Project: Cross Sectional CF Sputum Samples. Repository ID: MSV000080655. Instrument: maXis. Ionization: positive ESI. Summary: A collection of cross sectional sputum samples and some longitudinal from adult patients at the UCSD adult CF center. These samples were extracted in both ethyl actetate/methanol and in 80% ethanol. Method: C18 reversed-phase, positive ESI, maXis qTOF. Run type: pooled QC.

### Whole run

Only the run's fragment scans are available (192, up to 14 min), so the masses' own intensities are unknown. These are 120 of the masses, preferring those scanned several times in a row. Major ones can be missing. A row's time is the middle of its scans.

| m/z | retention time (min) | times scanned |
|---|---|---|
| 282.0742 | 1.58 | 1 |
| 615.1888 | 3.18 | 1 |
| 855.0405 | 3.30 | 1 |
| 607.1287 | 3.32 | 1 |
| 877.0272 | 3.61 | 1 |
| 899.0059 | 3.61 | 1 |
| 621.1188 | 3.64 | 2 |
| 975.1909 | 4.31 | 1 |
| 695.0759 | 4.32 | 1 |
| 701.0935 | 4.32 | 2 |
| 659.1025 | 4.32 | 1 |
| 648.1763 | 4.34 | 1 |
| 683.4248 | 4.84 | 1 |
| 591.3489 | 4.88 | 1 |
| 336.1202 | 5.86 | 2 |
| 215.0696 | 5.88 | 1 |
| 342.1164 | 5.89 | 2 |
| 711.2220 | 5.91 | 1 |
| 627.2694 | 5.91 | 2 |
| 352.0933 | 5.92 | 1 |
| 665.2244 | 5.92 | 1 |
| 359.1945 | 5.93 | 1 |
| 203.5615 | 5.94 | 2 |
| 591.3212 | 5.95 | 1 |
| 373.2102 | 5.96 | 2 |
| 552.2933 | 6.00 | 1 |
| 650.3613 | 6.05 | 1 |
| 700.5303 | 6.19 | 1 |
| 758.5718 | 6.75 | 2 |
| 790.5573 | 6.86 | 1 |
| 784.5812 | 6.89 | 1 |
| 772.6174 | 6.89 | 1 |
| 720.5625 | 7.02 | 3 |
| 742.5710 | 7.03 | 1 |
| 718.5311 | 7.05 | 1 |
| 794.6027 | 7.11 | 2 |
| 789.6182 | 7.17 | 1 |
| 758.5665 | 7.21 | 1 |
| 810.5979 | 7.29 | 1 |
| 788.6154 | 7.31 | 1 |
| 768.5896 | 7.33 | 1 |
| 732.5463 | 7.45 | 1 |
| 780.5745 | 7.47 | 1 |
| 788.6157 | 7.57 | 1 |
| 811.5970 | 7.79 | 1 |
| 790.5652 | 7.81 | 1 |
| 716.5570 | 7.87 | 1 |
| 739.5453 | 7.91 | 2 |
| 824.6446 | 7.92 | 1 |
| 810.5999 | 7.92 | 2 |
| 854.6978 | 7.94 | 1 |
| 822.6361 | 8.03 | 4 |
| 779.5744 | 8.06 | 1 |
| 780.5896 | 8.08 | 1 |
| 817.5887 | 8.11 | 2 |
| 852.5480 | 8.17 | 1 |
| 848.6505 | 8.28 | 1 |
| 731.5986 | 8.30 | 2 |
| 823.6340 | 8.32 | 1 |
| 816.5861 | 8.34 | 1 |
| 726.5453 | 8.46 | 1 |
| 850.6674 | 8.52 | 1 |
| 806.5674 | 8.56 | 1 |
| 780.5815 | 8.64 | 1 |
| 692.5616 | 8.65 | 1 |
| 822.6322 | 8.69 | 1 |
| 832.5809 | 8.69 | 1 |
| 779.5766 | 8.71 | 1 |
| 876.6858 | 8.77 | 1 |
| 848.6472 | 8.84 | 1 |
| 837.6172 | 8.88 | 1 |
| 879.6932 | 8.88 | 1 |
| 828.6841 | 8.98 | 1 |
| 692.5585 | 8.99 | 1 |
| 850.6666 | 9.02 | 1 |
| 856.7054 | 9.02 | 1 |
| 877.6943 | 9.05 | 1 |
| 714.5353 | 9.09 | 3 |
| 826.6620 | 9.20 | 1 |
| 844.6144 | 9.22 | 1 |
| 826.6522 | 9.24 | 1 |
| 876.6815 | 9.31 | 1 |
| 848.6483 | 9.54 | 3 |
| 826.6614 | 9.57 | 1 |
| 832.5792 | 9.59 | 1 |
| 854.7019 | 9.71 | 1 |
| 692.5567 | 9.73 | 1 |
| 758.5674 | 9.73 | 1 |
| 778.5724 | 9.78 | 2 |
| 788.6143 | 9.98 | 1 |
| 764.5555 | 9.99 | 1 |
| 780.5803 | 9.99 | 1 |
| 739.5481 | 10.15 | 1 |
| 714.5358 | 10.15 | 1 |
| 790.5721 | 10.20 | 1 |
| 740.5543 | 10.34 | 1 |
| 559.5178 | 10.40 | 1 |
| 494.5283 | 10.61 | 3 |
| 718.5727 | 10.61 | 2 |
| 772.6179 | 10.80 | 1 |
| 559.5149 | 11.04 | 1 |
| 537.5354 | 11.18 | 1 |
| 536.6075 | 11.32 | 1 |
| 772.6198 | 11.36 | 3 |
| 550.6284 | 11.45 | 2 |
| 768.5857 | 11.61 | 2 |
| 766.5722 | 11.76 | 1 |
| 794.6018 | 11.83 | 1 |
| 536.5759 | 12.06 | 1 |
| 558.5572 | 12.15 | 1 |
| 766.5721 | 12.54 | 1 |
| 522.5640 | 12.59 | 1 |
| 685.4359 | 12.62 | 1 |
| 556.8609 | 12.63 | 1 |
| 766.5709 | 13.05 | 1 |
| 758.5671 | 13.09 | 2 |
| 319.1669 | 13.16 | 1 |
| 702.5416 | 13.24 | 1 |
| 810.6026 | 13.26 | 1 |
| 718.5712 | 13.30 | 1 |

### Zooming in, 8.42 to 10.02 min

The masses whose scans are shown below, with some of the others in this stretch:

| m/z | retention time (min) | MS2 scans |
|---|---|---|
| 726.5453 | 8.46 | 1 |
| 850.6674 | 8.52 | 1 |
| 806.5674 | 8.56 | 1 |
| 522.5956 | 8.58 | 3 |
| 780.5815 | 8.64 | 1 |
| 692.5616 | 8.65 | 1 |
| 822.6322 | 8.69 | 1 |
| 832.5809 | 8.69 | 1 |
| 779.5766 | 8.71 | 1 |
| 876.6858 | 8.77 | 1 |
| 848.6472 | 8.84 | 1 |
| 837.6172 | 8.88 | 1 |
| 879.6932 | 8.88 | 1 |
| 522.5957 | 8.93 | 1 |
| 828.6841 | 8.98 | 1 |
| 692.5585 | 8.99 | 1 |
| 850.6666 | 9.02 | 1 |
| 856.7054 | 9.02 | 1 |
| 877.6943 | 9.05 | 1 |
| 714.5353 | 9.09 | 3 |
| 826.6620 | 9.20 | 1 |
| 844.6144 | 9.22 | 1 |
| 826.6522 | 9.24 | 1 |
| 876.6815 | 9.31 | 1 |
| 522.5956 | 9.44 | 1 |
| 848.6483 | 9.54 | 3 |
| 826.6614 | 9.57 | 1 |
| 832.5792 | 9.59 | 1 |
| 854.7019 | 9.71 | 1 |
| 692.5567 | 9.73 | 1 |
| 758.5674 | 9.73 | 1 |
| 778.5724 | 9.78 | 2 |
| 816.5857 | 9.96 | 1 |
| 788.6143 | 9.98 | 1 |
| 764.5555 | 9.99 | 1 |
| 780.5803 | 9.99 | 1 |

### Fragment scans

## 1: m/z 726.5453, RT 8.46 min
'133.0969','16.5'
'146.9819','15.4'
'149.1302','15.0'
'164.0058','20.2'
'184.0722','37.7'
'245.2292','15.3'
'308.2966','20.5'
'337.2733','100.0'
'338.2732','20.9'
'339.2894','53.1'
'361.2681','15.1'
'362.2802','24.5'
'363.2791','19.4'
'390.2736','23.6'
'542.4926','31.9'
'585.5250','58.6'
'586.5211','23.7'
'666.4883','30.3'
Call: Ion formula probably C41H77NO7P+. Confidence 0.86. Likely class: Glycerophospholipids.
Assigned peaks: 666.4883 = C38H69NO6P+ loss of C3H8O | 586.5211 = C38H68NO3+ loss of C3H9O4P | 585.5250 = C39H69O3+ loss of C2H8NO4P | 542.4926 = C36H64NO2+ loss of C5H13O5P | 390.2736 = C24H38O4+• | 362.2802 = C19H41NO3P+ | 339.2894 = C21H39O3+ | 337.2733 = C21H37O3+ | 308.2966 = C20H38NO+

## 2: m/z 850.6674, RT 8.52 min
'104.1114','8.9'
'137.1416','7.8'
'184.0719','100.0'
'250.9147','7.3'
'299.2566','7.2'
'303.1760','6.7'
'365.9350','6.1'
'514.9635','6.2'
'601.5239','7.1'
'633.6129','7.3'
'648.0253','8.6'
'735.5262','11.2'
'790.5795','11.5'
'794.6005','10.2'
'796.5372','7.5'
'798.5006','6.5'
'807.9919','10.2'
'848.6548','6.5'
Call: Likely the lipid PC O-42:5 (C50H92NO7P, [M+H]+). Confidence 0.75.
Assigned peaks: 794.6005 = C46H85NO7P+ loss of C4H8 | 303.1760 = C22H23O+ | 299.2566 = C18H35O3+

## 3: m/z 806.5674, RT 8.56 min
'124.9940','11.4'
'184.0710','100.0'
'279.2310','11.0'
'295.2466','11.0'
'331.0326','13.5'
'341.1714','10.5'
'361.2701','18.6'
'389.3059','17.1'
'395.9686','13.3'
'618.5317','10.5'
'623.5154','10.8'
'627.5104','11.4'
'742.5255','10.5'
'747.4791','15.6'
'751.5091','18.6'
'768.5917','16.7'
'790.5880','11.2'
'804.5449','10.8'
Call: Ion formula probably C46H81NO8P+. This scan alone may not settle the call.

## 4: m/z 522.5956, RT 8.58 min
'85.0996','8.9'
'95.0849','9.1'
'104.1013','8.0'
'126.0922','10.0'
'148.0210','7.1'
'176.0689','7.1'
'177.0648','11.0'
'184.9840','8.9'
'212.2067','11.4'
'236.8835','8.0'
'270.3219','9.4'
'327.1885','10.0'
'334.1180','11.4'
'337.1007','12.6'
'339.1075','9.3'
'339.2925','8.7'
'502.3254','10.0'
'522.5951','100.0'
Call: Ion formula probably C36H76N+.

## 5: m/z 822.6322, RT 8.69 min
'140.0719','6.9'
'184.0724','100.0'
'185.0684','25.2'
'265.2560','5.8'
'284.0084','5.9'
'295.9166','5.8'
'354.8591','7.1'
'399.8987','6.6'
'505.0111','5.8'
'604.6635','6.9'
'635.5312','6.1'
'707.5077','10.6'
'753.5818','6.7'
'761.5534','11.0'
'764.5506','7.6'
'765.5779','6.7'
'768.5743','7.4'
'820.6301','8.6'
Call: Likely the lipid PC O-40:5 (C48H88NO7P, [M+H]+). This scan alone may not settle the call. Confidence 0.74.
Assigned peaks: 765.5779 = C45H82O7P+ loss of C3H7N | 753.5818 = C44H82O7P+ loss of C4H7N | 185.0684 = C8H11NO4+•

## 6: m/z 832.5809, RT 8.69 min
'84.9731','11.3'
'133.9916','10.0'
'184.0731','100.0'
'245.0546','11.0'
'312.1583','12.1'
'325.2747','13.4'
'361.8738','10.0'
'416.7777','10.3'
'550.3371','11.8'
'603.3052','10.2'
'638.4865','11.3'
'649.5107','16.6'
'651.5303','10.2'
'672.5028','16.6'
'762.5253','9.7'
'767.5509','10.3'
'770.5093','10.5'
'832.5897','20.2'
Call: Tentatively the lipid PC 40:7 (C48H82NO8P, [M+H]+). Confidence 0.57.
Assigned peaks: 832.5897 = C48H83NO8P+ (precursor) | 770.5093 = C45H73NO7P+ | 762.5253 = C47H73NO5P+ | 325.2747 = C20H37O3+

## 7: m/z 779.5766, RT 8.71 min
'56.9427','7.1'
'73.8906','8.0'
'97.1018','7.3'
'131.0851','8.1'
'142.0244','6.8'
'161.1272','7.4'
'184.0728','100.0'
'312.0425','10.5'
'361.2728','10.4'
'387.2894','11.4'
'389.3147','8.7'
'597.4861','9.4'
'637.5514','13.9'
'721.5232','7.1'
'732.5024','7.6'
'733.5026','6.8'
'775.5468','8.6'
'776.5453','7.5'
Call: Fragments with one fitting formula: 131.0851 C10H11+, 97.1018 C7H13+.

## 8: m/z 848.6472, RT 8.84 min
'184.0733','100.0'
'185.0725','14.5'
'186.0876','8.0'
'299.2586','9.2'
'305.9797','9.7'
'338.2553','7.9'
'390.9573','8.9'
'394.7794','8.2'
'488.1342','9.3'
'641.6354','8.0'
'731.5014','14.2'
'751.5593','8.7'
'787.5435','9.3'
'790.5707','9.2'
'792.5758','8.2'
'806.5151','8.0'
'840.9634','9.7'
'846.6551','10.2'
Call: Level 3: PC O-42:6 | C50H90NO7P | [M+H]+.
Assigned peaks: 790.5707 = C46H81NO7P+ loss of C4H10 | 751.5593 = C44H80O7P+ loss of C6H11N | 299.2586 = C18H35O3+ | 186.0876 = C5H17NO4P+

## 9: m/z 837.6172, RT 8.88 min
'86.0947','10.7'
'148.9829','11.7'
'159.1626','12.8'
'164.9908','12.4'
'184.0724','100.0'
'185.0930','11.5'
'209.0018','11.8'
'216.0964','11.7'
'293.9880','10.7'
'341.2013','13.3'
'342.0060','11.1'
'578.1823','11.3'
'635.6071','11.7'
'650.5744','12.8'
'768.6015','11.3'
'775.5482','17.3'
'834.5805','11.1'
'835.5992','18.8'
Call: Tentatively the lipid PC 40:5 (C48H86NO8P, [M+H]+). The selected precursor is its M+1 isotope peak. Confidence 0.67.

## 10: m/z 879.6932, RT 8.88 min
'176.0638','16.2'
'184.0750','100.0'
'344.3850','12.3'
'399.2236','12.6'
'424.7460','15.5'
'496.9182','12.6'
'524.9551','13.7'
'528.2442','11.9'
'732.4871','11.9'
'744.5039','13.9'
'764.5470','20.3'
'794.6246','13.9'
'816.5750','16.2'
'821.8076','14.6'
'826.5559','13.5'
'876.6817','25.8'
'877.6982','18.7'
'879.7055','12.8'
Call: Ion formula probably C51H96N2O7P+.

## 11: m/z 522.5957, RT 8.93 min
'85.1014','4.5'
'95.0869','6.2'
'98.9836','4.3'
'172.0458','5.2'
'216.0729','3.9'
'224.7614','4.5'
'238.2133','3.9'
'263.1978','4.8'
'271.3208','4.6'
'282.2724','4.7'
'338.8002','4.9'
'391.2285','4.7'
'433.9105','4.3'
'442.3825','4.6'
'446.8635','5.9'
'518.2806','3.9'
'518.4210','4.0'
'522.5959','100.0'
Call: Ion formula probably C36H76N+.

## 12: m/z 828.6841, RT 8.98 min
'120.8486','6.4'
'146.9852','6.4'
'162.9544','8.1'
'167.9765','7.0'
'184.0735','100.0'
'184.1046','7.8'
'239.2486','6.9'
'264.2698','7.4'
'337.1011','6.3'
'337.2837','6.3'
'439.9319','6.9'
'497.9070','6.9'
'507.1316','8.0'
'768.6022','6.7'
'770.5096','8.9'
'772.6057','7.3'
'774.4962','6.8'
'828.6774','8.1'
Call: Likely the lipid PC O-40:2 (C48H94NO7P, [M+H]+). Confidence 0.72.
Assigned peaks: 828.6774 = C48H95NO7P+ (precursor) | 264.2698 = C18H34N+ | 146.9852 = C4H4O4P+

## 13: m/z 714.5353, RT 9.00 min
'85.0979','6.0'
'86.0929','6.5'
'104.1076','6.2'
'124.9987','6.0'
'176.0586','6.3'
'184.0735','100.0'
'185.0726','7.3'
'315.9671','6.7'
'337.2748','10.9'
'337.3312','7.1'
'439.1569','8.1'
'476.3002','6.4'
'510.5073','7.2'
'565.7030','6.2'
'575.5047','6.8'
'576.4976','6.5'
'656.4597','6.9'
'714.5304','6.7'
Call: Composition C38H78NNaO7P+; not identified further. Confidence 0.95. Likely class: Glycerophospholipids. Another ion of the same compound would help confirm this.
Assigned peaks: 656.4597 = C34H68NNaO7P+ loss of C4H10 | 337.2748 = C21H37O3+ | 104.1076 = C5H14NO+

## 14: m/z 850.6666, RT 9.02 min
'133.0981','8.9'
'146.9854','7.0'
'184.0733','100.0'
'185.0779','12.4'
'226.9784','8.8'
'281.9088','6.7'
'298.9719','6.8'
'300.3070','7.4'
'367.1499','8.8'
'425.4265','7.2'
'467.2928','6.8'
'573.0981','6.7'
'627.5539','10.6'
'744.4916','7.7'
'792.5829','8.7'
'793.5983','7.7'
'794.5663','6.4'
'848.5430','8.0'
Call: Appears at about the same time as scan 12, and the two masses fit one molecule, C48H94NO7P, as [M+H]+ there and [M+Na]+ here. From this scan alone: Likely the lipid PC O-42:5 (C50H92NO7P, [M+H]+). Confidence 0.77.

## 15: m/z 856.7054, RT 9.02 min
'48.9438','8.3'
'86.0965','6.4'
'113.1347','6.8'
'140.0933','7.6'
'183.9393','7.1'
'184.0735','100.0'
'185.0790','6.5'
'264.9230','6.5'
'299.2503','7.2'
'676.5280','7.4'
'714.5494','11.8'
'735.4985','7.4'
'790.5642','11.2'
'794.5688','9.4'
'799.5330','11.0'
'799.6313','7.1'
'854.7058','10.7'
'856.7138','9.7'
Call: Tentatively the lipid PC O-42:3 (C50H96NO7P, [M+H]+). The selected precursor is its M+2 isotope peak. Confidence 0.64.

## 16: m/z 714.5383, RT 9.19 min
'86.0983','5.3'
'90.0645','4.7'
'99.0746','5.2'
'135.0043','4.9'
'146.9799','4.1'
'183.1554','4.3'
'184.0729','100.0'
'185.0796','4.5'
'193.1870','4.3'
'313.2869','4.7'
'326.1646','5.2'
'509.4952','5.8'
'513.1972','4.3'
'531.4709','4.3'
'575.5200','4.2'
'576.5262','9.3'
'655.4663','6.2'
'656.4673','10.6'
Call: Ion formula probably C38H78NNaO7P+. Another ion of the same compound would help confirm this. Confidence 0.74.
Assigned peaks: 655.4663 = C35H69NaO7P+ loss of C3H9N

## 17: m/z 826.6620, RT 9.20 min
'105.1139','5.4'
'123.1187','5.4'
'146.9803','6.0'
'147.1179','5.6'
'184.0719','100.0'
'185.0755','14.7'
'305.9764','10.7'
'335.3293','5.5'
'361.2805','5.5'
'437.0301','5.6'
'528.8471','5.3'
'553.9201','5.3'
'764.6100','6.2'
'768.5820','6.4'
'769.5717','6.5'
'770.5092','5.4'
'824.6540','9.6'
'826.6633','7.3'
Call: Ion formula probably C48H93NO7P+. This scan alone may not settle the call. Confidence 0.61.
Assigned peaks: 826.6633 = C48H93NO7P+ (precursor) | 335.3293 = C23H43O+ | 147.1179 = C11H15+

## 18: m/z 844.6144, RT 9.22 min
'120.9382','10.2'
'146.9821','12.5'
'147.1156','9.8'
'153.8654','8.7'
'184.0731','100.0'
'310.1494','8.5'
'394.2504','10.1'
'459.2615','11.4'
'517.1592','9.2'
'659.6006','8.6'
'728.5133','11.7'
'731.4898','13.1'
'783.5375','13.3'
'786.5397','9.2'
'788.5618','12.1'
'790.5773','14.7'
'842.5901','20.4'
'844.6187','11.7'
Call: Ion formula probably C48H88NNaO7P+. Another ion of the same compound would help confirm this. Confidence 0.78.
Assigned peaks: 844.6187 = C48H88NNaO7P+ (precursor) | 788.5618 = C44H80NNaO7P+ loss of C4H8 | 786.5397 = C44H78NNaO7P+ loss of C4H10 | 731.4898 = C40H71NNaO7P+• | 146.9821 = C2H5NaO4P+

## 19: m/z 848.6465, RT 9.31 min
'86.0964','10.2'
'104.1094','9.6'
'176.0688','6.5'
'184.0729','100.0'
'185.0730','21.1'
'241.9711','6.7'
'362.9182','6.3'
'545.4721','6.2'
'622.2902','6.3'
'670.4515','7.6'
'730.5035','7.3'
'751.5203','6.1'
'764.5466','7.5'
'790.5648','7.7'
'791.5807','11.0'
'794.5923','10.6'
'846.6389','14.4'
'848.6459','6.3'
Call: Tentatively the lipid PC O-42:6 (C50H90NO7P, [M+H]+). This scan alone may not settle the call. Confidence 0.69.
Assigned peaks: 794.5923 = C50H83O5P+• | 791.5807 = C46H82NO7P+• | 86.0964 = C5H12N+

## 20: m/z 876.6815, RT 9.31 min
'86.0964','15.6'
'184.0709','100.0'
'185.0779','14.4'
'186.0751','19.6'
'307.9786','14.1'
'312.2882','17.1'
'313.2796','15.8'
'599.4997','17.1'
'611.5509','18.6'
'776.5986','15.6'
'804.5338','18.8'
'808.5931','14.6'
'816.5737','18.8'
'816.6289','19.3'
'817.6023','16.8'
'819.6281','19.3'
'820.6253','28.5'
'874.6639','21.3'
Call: Ion formula probably C52H95NO7P+.

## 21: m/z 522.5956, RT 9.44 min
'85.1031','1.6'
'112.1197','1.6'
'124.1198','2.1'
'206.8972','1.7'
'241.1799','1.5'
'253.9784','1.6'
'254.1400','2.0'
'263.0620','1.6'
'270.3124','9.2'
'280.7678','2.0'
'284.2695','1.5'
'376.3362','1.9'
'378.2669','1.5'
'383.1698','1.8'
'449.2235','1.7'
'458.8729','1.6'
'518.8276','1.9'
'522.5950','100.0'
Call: Ion formula probably C36H76N+.

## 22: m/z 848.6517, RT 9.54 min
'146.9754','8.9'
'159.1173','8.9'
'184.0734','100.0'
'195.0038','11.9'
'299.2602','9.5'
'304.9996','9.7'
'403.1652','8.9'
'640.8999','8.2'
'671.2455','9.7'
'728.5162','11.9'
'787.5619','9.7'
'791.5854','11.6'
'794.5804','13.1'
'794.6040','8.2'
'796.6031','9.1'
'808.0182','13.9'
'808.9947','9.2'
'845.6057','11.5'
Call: [M+H]+ of PC O-42:6, C50H90NO7P (rule-based lipid annotation).
Assigned peaks: 796.6031 = C49H83NO5P+ | 794.6040 = C46H85NO7P+ loss of C4H6 | 791.5854 = C46H82NO7P+• | 403.1652 = C22H28O5P+ | 159.1173 = C12H15+

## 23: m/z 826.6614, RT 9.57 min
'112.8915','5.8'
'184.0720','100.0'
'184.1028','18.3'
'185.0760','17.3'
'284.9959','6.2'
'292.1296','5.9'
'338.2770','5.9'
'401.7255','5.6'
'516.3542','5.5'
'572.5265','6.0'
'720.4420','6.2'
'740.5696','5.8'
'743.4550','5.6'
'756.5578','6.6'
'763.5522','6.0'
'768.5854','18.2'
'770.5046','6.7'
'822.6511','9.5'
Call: Tentatively the lipid PC O-40:3 (C48H92NO7P, [M+H]+). This scan alone may not settle the call. Confidence 0.63.
Assigned peaks: 768.5854 = C44H83NO7P+ loss of C4H10 | 292.1296 = C12H23NO5P+

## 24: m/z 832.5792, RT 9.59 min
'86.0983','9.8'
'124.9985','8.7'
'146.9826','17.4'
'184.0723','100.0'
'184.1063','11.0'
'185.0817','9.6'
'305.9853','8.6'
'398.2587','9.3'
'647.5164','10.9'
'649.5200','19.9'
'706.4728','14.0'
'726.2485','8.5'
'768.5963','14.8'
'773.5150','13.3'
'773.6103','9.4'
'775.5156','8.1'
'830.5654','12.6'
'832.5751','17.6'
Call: Tentatively the lipid PC 40:7 (C48H82NO8P, [M+H]+). Confidence 0.68.
Assigned peaks: 832.5751 = C48H83NO8P+ (precursor) | 773.5150 = C45H74O8P+ loss of C3H9N | 185.0817 = C9H13O4+

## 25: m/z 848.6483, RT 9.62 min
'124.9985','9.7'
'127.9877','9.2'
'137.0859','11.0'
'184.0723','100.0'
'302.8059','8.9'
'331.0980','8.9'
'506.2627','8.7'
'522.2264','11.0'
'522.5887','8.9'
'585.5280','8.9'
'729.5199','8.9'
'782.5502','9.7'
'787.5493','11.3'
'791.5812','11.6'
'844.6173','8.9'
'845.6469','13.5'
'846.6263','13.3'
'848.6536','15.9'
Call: Appears at about the same time as scan 23, and together they fit one molecule, C48H92NO7P, as [M+H]+ there and [M+Na]+ here. Without that clue: Tentatively the lipid PC O-42:6 (C50H90NO7P, [M+H]+). This scan alone may not settle the call. Confidence 0.67.
Assigned peaks: 848.6536 = C50H91NO7P+ (precursor) | 791.5812 = C46H82NO7P+• | 585.5280 = C39H69O3+

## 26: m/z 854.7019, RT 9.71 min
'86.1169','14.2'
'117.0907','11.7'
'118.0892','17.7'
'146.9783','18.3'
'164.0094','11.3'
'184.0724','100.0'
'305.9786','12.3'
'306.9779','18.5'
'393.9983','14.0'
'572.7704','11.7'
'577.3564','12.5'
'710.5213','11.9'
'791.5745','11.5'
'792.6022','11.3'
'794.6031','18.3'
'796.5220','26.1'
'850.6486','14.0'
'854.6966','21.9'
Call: Ion formula probably C50H97NO7P+. This scan alone may not settle the call.

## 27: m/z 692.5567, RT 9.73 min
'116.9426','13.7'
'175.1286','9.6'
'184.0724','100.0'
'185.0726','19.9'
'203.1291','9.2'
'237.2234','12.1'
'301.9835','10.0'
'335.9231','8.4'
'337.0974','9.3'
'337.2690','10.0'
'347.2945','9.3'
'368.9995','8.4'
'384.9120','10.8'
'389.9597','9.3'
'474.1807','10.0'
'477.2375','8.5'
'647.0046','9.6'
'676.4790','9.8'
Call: [M+H]+ of PC O-30:0, C38H78NO7P (rule-based lipid annotation).
Assigned peaks: 347.2945 = C23H39O2+ | 203.1291 = C10H19O4+

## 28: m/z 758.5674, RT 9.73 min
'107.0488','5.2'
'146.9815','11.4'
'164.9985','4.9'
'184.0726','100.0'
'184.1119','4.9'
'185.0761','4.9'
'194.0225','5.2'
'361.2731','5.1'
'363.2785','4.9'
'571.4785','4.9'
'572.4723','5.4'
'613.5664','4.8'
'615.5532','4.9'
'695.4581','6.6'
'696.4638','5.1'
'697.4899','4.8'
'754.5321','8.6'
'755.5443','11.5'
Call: Likely the lipid PC 34:2 (C42H80NO8P, [M+H]+). Confidence 0.81.
Assigned peaks: 613.5664 = C38H78O3P+ loss of C4H3NO5 | 361.2731 = C23H37O3+ | 184.1119 = C13H14N+ | 107.0488 = C7H7O+

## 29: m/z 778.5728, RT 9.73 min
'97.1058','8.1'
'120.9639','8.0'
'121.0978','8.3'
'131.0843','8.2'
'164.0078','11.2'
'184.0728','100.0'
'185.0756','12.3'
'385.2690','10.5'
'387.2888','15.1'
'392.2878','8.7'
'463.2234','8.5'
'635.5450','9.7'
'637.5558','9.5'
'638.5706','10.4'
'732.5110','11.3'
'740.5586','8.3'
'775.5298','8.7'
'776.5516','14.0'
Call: Ion formula probably C45H81NO7P+. Confidence 0.74.
Assigned peaks: 740.5586 = C42H79NO7P+ loss of C3H2 | 732.5110 = C43H73O7P+• | 637.5558 = C43H73O3+ loss of C2H8NO4P | 387.2888 = C25H39O3+ | 385.2690 = C18H42O6P+ | 131.0843 = C10H11+

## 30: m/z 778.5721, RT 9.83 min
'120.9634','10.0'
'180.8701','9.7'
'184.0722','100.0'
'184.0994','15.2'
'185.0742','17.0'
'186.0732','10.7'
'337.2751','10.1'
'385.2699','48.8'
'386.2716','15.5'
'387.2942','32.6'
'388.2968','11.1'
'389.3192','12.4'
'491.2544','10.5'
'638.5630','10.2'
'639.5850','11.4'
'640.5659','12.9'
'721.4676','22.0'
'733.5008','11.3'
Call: Ion formula probably C45H81NO7P+. Confidence 0.76.
Assigned peaks: 640.5659 = C42H74NO3+ loss of C3H7O4P | 638.5630 = C39H77NO3P+ loss of C6H4O4 | 387.2942 = C28H37N+• | 385.2699 = C18H42O6P+ | 337.2751 = C21H37O3+

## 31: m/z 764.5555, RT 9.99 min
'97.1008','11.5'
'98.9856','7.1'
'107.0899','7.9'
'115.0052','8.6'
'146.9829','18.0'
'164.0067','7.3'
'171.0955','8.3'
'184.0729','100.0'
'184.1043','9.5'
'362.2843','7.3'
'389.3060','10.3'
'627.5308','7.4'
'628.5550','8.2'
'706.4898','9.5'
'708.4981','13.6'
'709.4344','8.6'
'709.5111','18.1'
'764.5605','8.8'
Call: Tentatively the lipid PC O-36:6 (C44H78NO7P, [M+H]+). Confidence 0.57.
Assigned peaks: 764.5605 = C44H79NO7P+ (precursor) | 708.4981 = C40H71NO7P+ loss of C4H8 | 627.5308 = C41H71O4+ loss of C3H8NO3P | 389.3060 = C25H41O3+ | 97.1008 = C7H13+

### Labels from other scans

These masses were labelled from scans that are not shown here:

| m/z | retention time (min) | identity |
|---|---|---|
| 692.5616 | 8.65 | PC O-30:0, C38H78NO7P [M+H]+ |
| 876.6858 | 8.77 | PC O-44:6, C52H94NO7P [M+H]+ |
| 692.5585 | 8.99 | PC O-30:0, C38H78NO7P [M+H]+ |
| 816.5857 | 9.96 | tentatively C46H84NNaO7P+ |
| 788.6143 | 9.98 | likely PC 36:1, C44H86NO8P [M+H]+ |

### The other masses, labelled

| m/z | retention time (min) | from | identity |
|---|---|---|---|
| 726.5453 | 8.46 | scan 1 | tentatively C41H77NO7P+ |
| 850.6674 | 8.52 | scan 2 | likely PC O-42:5, C50H92NO7P [M+H]+ |
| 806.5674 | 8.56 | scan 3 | tentatively C46H81NO8P+ |
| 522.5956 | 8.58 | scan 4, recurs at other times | tentatively C36H76N+ (perhaps background, or a peak's tail) |
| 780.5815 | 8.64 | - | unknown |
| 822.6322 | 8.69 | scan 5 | likely PC O-40:5, C48H88NO7P [M+H]+ |
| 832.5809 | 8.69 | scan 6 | tentatively PC 40:7, C48H82NO8P [M+H]+ |
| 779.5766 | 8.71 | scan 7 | unknown |
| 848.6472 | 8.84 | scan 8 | PC O-42:6, C50H90NO7P [M+H]+ |
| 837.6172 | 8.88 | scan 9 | perhaps an isotope peak of C48H87NO8P+ |
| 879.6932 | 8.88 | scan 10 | tentatively C51H96N2O7P+ |
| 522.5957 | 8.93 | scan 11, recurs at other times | tentatively C36H76N+ (perhaps background, or a peak's tail) |
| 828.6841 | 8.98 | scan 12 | likely PC O-40:2, C48H94NO7P [M+H]+ |
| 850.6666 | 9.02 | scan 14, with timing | likely PC O-42:5, C50H92NO7P [M+H]+, though it may just be [M+Na]+ of the molecule that gives 828.6841 (likely PC O-40:2) |
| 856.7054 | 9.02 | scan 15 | perhaps an isotope peak of C50H97NO7P+ |
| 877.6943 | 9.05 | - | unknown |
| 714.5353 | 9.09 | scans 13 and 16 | probably C38H78NNaO7P+ |
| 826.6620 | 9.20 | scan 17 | tentatively C48H93NO7P+ |
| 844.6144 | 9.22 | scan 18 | tentatively C48H88NNaO7P+ |
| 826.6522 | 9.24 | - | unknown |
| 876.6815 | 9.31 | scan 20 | tentatively C52H95NO7P+ |
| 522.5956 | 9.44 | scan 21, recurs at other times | tentatively C36H76N+ (perhaps background, or a peak's tail) |
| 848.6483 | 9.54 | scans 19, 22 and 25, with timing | PC O-42:6, C50H90NO7P [M+H]+, though it may just be [M+Na]+ of the molecule that gives 826.6614 (tentatively PC O-40:3) |
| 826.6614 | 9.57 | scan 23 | tentatively PC O-40:3, C48H92NO7P [M+H]+ |
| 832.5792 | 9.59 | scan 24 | tentatively PC 40:7, C48H82NO8P [M+H]+ |
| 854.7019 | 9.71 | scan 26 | tentatively C50H97NO7P+ |
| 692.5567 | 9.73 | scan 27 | PC O-30:0, C38H78NO7P [M+H]+ |
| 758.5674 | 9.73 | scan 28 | likely PC 34:2, C42H80NO8P [M+H]+ |
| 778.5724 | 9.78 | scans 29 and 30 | tentatively C45H81NO7P+ |
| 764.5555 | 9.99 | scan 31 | tentatively PC O-36:6, C44H78NO7P [M+H]+ |
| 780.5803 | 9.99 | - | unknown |